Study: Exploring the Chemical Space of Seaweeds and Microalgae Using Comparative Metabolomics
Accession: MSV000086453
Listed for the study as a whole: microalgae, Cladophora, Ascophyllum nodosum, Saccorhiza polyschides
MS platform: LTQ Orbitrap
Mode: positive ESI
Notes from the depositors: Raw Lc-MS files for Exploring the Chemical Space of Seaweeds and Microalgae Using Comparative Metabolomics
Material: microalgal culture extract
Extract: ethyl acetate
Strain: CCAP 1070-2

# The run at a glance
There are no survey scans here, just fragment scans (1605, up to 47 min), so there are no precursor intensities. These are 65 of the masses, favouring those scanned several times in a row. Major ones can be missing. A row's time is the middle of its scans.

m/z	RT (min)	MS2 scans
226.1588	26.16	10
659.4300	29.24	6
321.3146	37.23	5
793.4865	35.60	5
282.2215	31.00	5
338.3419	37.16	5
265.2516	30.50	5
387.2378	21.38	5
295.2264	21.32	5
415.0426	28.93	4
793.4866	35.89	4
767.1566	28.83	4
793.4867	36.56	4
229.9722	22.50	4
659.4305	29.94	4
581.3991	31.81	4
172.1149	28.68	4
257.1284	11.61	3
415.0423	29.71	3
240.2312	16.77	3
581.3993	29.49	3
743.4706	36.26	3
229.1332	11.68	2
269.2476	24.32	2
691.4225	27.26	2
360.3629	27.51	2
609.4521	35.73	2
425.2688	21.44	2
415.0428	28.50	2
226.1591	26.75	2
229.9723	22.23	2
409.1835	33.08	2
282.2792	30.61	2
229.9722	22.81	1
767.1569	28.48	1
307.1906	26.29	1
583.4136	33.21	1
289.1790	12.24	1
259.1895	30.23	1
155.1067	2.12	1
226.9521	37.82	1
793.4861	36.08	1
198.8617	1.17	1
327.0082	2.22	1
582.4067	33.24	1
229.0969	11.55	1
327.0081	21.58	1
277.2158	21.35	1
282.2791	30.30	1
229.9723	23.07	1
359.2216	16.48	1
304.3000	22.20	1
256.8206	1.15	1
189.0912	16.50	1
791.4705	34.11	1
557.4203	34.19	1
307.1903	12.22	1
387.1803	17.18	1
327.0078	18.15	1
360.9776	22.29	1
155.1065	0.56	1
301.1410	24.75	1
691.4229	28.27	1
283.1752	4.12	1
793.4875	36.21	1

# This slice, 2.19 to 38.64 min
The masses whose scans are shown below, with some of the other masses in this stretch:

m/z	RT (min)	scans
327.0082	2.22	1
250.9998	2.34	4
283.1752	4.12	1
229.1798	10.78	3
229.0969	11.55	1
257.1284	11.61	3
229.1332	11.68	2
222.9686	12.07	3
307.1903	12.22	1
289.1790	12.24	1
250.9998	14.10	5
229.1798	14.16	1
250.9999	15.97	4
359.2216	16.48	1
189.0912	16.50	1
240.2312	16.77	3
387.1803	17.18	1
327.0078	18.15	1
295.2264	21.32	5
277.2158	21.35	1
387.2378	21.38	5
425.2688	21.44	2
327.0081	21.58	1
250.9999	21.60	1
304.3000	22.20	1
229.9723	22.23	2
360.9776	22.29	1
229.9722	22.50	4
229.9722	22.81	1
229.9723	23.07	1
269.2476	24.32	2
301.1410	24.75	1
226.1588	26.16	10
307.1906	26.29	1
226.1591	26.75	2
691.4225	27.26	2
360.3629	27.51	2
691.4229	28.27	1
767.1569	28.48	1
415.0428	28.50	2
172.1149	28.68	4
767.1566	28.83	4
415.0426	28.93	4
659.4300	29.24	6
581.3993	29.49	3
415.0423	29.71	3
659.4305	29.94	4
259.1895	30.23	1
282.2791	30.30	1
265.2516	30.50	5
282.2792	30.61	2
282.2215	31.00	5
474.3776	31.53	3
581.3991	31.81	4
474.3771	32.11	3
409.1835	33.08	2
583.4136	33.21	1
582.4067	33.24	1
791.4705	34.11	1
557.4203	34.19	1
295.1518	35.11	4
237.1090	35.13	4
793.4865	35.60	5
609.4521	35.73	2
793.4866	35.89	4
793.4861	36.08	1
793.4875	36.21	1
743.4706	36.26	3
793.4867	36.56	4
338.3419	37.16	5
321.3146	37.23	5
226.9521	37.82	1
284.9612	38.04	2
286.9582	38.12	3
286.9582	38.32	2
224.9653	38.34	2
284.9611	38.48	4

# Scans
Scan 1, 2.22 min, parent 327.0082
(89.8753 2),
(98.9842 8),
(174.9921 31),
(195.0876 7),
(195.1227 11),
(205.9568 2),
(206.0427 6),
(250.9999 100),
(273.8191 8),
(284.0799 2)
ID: Tentative composition C9H19Cl3O4P+. This spectrum alone may not be enough to confirm it.
Ranked candidates for C9H18Cl3O4P [M+H]+: Tris(1-chloro-2-propyl)phosphate, CC(CCl)OP(=O)(OC(C)CCl)OC(C)CCl 0.21 | other 0.79

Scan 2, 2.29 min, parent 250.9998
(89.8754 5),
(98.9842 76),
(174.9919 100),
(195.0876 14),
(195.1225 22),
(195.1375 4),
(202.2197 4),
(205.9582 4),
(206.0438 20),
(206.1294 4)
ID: Tentative composition C6H14Cl2O4P+.
Ranked candidates for C6H13Cl2O4P [M+H]+: Bis-(1-chloro-2-propyl) phosphate, CC(CCl)OP(=O)(O)OC(C)CCl 0.32 | other 0.68

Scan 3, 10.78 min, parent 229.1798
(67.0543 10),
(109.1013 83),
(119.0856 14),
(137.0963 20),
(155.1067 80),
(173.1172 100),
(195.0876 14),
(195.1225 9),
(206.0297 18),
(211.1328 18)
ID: Neutral losses: C4H8 to 173.1172. Assigned ions: 173.1172 C9H17O3+, 155.1067 C9H15O2+, 119.0856 C9H11+, 109.1013 C8H13+, 67.0543 C5H7+. Tentative composition C13H25O3+.

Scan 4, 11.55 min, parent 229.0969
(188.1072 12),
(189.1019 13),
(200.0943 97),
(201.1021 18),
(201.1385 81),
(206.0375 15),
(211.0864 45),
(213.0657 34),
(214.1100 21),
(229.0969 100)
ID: Neutral losses: H2O to 211.0864, CO to 201.1021. Formula: undetermined. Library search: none.

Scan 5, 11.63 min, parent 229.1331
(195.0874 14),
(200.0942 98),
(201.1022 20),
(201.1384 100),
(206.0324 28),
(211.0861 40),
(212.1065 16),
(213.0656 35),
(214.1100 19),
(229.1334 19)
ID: Neutral losses: NH3 to 212.1065, CO to 201.1384, C2H4 to 201.1022. Formula: undetermined. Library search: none.

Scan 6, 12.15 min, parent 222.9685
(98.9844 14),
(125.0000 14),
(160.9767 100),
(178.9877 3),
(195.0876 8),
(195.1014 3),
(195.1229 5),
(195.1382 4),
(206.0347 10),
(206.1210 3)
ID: Composition C4H10Cl2O4P+; not identified further. Possibly formed in the source.

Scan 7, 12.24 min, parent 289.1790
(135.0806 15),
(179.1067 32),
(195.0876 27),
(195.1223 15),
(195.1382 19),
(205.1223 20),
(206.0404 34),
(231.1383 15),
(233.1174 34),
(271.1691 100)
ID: Neutral losses: H2O to 271.1691, C4H8 to 233.1174. Tentative composition C18H25O3+. A better scan would help confirm this.

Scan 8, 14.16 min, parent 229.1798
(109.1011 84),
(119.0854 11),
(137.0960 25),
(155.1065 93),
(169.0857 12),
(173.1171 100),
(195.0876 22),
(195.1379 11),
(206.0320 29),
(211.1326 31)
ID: Neutral losses: C4H8 to 173.1171. Fragments: 173.1171 C9H17O3+, 155.1065 C9H15O2+, 109.1011 C8H13+. Tentative composition C13H25O3+.

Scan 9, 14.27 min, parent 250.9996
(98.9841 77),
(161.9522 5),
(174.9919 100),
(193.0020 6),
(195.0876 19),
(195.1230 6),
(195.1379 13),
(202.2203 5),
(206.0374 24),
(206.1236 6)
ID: Tentative composition C6H14Cl2O4P+.
Ranked candidates for C6H13Cl2O4P [M+H]+: Bis-(1-chloro-2-propyl) phosphate, CC(CCl)OP(=O)(O)OC(C)CCl 0.32 | other 0.68

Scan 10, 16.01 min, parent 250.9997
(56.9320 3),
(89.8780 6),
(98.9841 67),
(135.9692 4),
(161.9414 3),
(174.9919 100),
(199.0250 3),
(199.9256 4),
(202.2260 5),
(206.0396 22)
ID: Tentative composition C6H14Cl2O4P+.
Ranked candidates for C6H13Cl2O4P [M+H]+: Bis-(1-chloro-2-propyl) phosphate, CC(CCl)OP(=O)(O)OC(C)CCl 0.32 | other 0.68

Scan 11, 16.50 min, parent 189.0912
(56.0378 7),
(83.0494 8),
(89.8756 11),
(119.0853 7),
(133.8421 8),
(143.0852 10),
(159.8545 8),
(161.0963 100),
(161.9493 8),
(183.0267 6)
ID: Neutral losses: CO to 161.0963, CH2O2 to 143.0852. Likely formula C12H12O2 ([M+H]+, ion C12H13O2+).

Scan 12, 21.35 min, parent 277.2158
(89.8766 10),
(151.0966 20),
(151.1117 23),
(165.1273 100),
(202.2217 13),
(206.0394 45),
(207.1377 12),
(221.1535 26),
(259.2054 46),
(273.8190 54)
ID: Neutral losses: H2O to 259.2054, C4H8 to 221.1535. Assigned product ions: 259.2054 C18H27O+, 165.1273 C11H17O+. Tentative composition C18H29O2+.

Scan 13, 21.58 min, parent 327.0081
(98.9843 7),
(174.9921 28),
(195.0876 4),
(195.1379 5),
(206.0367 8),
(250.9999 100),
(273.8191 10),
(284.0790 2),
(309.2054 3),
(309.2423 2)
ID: Tentative composition C9H19Cl3O4P+. This spectrum alone may not be enough to confirm it.
Ranked candidates for C9H18Cl3O4P [M+H]+: Tris(1-chloro-2-propyl)phosphate, CC(CCl)OP(=O)(OC(C)CCl)OC(C)CCl 0.21 | other 0.79

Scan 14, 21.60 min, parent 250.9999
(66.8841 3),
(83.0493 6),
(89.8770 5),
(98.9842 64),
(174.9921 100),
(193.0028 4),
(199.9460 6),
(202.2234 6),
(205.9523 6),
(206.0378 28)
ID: Tentative composition C6H14Cl2O4P+.
Ranked candidates for C6H13Cl2O4P [M+H]+: Bis-(1-chloro-2-propyl) phosphate, CC(CCl)OP(=O)(O)OC(C)CCl 0.32 | other 0.68

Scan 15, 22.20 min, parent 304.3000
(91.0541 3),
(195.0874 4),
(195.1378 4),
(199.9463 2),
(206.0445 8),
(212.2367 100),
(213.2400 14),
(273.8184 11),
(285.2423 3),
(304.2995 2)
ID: Composition C21H38N+; not identified further. Likely class: Benzene and substituted derivatives. A better scan would help confirm this.

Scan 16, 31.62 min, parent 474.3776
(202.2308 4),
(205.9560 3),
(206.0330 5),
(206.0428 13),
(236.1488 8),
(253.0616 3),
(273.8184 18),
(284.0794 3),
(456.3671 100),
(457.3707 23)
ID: Neutral losses: H2O to 456.3671. Candidate ion formulas, none certain: C26H52NO6+, score 0.48. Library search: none.

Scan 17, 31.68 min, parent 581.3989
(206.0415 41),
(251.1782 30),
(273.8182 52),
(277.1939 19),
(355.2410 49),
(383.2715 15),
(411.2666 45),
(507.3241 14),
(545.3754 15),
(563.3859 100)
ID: Likely formula C40H52O3 ([M+H]+, ion C40H53O3+).

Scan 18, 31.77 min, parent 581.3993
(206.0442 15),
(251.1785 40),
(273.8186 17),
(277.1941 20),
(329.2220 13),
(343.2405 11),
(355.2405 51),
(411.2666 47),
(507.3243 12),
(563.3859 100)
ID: Assigned ions: 507.3243 C36H43O2+, 277.1941 C21H25+, 251.1785 C19H23+. Likely formula C40H52O3 ([M+H]+, ion C40H53O3+).

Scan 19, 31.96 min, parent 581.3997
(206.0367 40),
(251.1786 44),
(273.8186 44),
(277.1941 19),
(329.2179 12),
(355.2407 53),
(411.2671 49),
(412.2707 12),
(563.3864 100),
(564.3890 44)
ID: Assigned ions: 411.2671 C30H35O+, 277.1941 C21H25+, 251.1786 C19H23+. Likely formula C40H52O3 ([M+H]+, ion C40H53O3+).

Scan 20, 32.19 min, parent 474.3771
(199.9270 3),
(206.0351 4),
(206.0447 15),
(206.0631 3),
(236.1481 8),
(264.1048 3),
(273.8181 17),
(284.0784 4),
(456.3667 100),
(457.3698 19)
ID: Neutral losses: H2O to 456.3667. Candidate ion formulas, none certain: C30H52NOS+, score 0.12. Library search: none.

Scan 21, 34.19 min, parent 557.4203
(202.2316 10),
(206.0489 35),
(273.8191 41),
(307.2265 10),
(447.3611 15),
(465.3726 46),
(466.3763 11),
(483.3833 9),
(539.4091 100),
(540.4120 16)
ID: Neutral losses: H2O to 539.4091. Peaks explained: 539.4091 C35H55O4+, 465.3726 C32H49O2+, 447.3611 C32H47O+. Likely formula C35H56O5 ([M+H]+, ion C35H57O5+).

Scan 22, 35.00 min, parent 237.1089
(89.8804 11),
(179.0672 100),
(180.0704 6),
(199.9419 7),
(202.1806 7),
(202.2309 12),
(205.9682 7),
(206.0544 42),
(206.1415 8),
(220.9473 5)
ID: Candidate ion formulas, none certain: C9H21N2OS2+, score 0.13. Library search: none.

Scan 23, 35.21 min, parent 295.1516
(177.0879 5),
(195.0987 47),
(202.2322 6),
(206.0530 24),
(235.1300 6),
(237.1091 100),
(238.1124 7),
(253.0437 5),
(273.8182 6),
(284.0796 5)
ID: Formula: undetermined. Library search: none.

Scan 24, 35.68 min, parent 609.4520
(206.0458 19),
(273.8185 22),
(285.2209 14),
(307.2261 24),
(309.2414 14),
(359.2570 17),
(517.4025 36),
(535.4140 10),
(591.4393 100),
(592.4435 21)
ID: Tentative composition C39H61O5+.

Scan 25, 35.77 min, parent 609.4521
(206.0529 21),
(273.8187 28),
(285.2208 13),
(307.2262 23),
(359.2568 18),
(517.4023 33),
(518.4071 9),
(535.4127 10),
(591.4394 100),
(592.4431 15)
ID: Assigned product ions: 591.4394 C39H59O4+, 307.2262 C19H31O3+, 285.2208 C20H29O+. Tentative composition C39H61O5+.

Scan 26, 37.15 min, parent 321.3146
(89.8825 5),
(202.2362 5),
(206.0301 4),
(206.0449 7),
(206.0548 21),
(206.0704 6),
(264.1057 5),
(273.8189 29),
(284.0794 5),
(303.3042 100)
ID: Neutral losses: H2O to 303.3042. Tentative composition C22H41O+. This ion alone may not settle the call.

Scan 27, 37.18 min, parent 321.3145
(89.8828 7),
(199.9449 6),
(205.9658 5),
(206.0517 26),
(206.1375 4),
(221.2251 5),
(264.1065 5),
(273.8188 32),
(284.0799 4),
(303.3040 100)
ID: Neutral losses: H2O to 303.3040. Tentative composition C22H41O+.
Ranked candidates for C22H40O [M+H]+: docosa-2,4-dienal, CCCCCCCCCCCCCCCCCC=CC=CC=O 0.08 | 2-ethyl-3-[(2Z,5Z)-octadeca-2,5-dienyl]oxirane, CCCCCCCCCCCCC=CCC=CCC1OC1CC 0.07 | 2-dodecyl-3-[(2Z,5Z)-octa-2,5-dienyl]oxirane, CCC=CCC=CCC1OC1CCCCCCCCCCCC 0.07 | 2-pentadec-2-enyl-3-pent-2-enyloxirane, CCC=CCC1OC1CC=CCCCCCCCCCCCC 0.04 | other 0.74

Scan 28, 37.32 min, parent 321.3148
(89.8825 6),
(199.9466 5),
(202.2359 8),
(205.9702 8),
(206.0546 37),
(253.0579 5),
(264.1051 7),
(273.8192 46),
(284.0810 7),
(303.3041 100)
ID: Neutral losses: H2O to 303.3041. Tentative composition C22H41O+. This ion alone may not settle the call.

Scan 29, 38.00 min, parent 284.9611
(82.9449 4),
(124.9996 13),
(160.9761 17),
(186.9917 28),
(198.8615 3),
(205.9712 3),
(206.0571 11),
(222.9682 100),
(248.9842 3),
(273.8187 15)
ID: [M+H]+ of C6H12Cl3O4P; a weak lead is Tris(2-chloroethyl) phosphate, O=P(OCCCl)(OCCCl)OCCCl or something close to it.
Ranked candidates for C6H12Cl3O4P [M+H]+: Tris(2-chloroethyl) phosphate, O=P(OCCCl)(OCCCl)OCCCl 0.41 | other 0.59

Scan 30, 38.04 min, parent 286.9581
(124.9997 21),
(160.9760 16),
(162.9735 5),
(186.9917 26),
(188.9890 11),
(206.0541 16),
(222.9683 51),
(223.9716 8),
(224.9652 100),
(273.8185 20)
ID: Tentative composition C6H13Cl3O4P+. What was isolated is the M+2 isotope of that ion.

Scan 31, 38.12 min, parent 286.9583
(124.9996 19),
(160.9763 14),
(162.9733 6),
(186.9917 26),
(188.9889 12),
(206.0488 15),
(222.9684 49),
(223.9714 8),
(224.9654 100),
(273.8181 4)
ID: Tentative composition C6H13Cl3O4P+. What was isolated is the M+2 isotope of that ion.

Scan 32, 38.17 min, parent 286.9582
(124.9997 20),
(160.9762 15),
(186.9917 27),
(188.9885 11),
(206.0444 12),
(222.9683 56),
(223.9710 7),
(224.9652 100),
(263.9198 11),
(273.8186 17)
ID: Tentative composition C6H13Cl3O4P+. What was isolated is the M+2 isotope of that ion.

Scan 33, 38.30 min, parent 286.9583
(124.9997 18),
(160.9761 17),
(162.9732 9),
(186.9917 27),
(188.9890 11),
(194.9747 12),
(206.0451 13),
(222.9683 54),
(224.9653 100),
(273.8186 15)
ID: Likely inorganic or metal-containing ion.

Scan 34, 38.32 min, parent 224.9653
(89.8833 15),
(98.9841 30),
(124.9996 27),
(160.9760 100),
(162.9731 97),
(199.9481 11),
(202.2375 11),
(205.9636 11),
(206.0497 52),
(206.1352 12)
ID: Likely inorganic or metal-containing ion.

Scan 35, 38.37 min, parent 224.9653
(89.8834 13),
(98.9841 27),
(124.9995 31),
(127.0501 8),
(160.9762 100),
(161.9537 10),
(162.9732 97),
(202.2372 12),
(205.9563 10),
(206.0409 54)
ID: Likely inorganic or metal-containing ion.

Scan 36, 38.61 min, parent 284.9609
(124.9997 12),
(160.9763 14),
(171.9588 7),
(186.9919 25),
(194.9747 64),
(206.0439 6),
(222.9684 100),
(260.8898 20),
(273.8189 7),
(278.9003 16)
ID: Likely Tris(2-chloroethyl) phosphate, O=P(OCCCl)(OCCCl)OCCCl (C6H12Cl3O4P, [M+H]+). Likely class: Organic phosphoric acids and derivatives.
Ranked candidates for C6H12Cl3O4P [M+H]+: Tris(2-chloroethyl) phosphate, O=P(OCCCl)(OCCCl)OCCCl 0.81 | 2-[bis(2-chloroethoxy)phosphoryl]ethyl hypochlorite, O=P(CCOCl)(OCCCl)OCCCl 0.05 | other 0.14

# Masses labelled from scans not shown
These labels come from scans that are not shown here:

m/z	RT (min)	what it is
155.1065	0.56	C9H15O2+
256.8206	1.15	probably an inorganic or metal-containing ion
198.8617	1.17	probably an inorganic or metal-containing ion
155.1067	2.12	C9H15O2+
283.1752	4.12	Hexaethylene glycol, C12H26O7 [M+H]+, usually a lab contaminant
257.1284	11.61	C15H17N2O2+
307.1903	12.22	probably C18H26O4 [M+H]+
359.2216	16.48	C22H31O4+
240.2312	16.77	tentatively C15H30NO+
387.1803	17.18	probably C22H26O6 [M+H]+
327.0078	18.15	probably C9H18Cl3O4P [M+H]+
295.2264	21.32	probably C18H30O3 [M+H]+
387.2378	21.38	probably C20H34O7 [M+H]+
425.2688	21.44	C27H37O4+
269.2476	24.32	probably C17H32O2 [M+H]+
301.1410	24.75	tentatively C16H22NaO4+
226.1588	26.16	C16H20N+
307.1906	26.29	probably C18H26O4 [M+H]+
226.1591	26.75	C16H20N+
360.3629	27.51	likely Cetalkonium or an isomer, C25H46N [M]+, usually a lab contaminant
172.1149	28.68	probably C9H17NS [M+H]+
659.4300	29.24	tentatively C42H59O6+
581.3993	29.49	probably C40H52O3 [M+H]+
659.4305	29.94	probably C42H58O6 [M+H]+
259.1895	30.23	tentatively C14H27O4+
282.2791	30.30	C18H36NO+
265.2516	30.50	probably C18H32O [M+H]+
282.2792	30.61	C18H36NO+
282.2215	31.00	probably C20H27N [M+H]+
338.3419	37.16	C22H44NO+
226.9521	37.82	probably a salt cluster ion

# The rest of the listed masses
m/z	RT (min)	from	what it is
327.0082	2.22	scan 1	tentatively C9H19Cl3O4P+
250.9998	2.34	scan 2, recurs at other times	tentatively C6H14Cl2O4P+ (perhaps background, or a peak's tail)
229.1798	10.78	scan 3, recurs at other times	tentatively C13H25O3+ (perhaps background, or a peak's tail)
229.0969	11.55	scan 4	unlabelled
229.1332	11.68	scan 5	unlabelled
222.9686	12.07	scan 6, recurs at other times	probably C4H10Cl2O4P+ (perhaps background, or a peak's tail)
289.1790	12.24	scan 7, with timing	probably [M+H-H2O]+ of the molecule that gives 307.1903 (C18H26O4)
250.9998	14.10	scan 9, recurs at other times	tentatively C6H14Cl2O4P+ (perhaps background, or a peak's tail)
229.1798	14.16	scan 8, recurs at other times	tentatively C13H25O3+ (perhaps background, or a peak's tail)
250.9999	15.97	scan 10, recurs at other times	tentatively C6H14Cl2O4P+ (perhaps background, or a peak's tail)
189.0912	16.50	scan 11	probably C12H12O2 [M+H]+
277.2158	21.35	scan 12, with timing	probably [M+H-H2O]+ of the molecule that gives 295.2264 (C18H30O3)
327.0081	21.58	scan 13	tentatively C9H19Cl3O4P+
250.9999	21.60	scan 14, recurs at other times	tentatively C6H14Cl2O4P+ (perhaps background, or a peak's tail)
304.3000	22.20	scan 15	probably C21H38N+
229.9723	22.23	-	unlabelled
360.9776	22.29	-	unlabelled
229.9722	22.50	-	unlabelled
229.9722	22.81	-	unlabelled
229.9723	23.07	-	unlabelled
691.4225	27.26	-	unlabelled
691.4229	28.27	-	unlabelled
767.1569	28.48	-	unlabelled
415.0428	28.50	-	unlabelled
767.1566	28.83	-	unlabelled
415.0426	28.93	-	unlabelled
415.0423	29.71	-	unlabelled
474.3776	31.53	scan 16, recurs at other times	unlabelled (perhaps background, or a peak's tail)
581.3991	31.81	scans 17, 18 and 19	probably C40H52O3 [M+H]+
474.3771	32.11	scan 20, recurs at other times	unlabelled (perhaps background, or a peak's tail)
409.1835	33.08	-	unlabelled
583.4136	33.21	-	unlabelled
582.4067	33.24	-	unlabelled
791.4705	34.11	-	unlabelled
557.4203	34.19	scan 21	probably C35H56O5 [M+H]+
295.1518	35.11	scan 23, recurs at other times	unlabelled (perhaps background, or a peak's tail)
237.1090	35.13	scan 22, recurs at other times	unlabelled (perhaps background, or a peak's tail)
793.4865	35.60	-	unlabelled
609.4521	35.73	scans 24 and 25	tentatively C39H61O5+
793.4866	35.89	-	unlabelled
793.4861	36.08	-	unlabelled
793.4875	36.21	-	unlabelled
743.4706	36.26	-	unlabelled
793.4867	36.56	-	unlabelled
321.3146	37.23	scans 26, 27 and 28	tentatively C22H41O+
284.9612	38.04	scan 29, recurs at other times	tentatively Tris(2-chloroethyl) phosphate or an isomer, C6H12Cl3O4P [M+H]+, usually a lab contaminant (perhaps background, or a peak's tail)
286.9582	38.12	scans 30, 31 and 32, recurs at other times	perhaps an isotope peak of C6H13Cl3O4P+ (perhaps background, or a peak's tail)
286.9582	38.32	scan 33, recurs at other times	probably an inorganic or metal-containing ion (perhaps background, or a peak's tail)
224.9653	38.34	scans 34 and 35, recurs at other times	probably an inorganic or metal-containing ion (perhaps background, or a peak's tail)
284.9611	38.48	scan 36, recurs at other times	likely Tris(2-chloroethyl) phosphate, C6H12Cl3O4P [M+H]+, usually a lab contaminant (perhaps background, or a peak's tail)

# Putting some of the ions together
- At 12.22 min, 2 masses probably come from one molecule, C18H26O4: 307.1903 [M+H]+ and 289.1790 [M+H-H2O]+.
- At 21.32 min, 2 masses probably come from one molecule, C18H30O3: 295.2264 [M+H]+ and 277.2158 [M+H-H2O]+.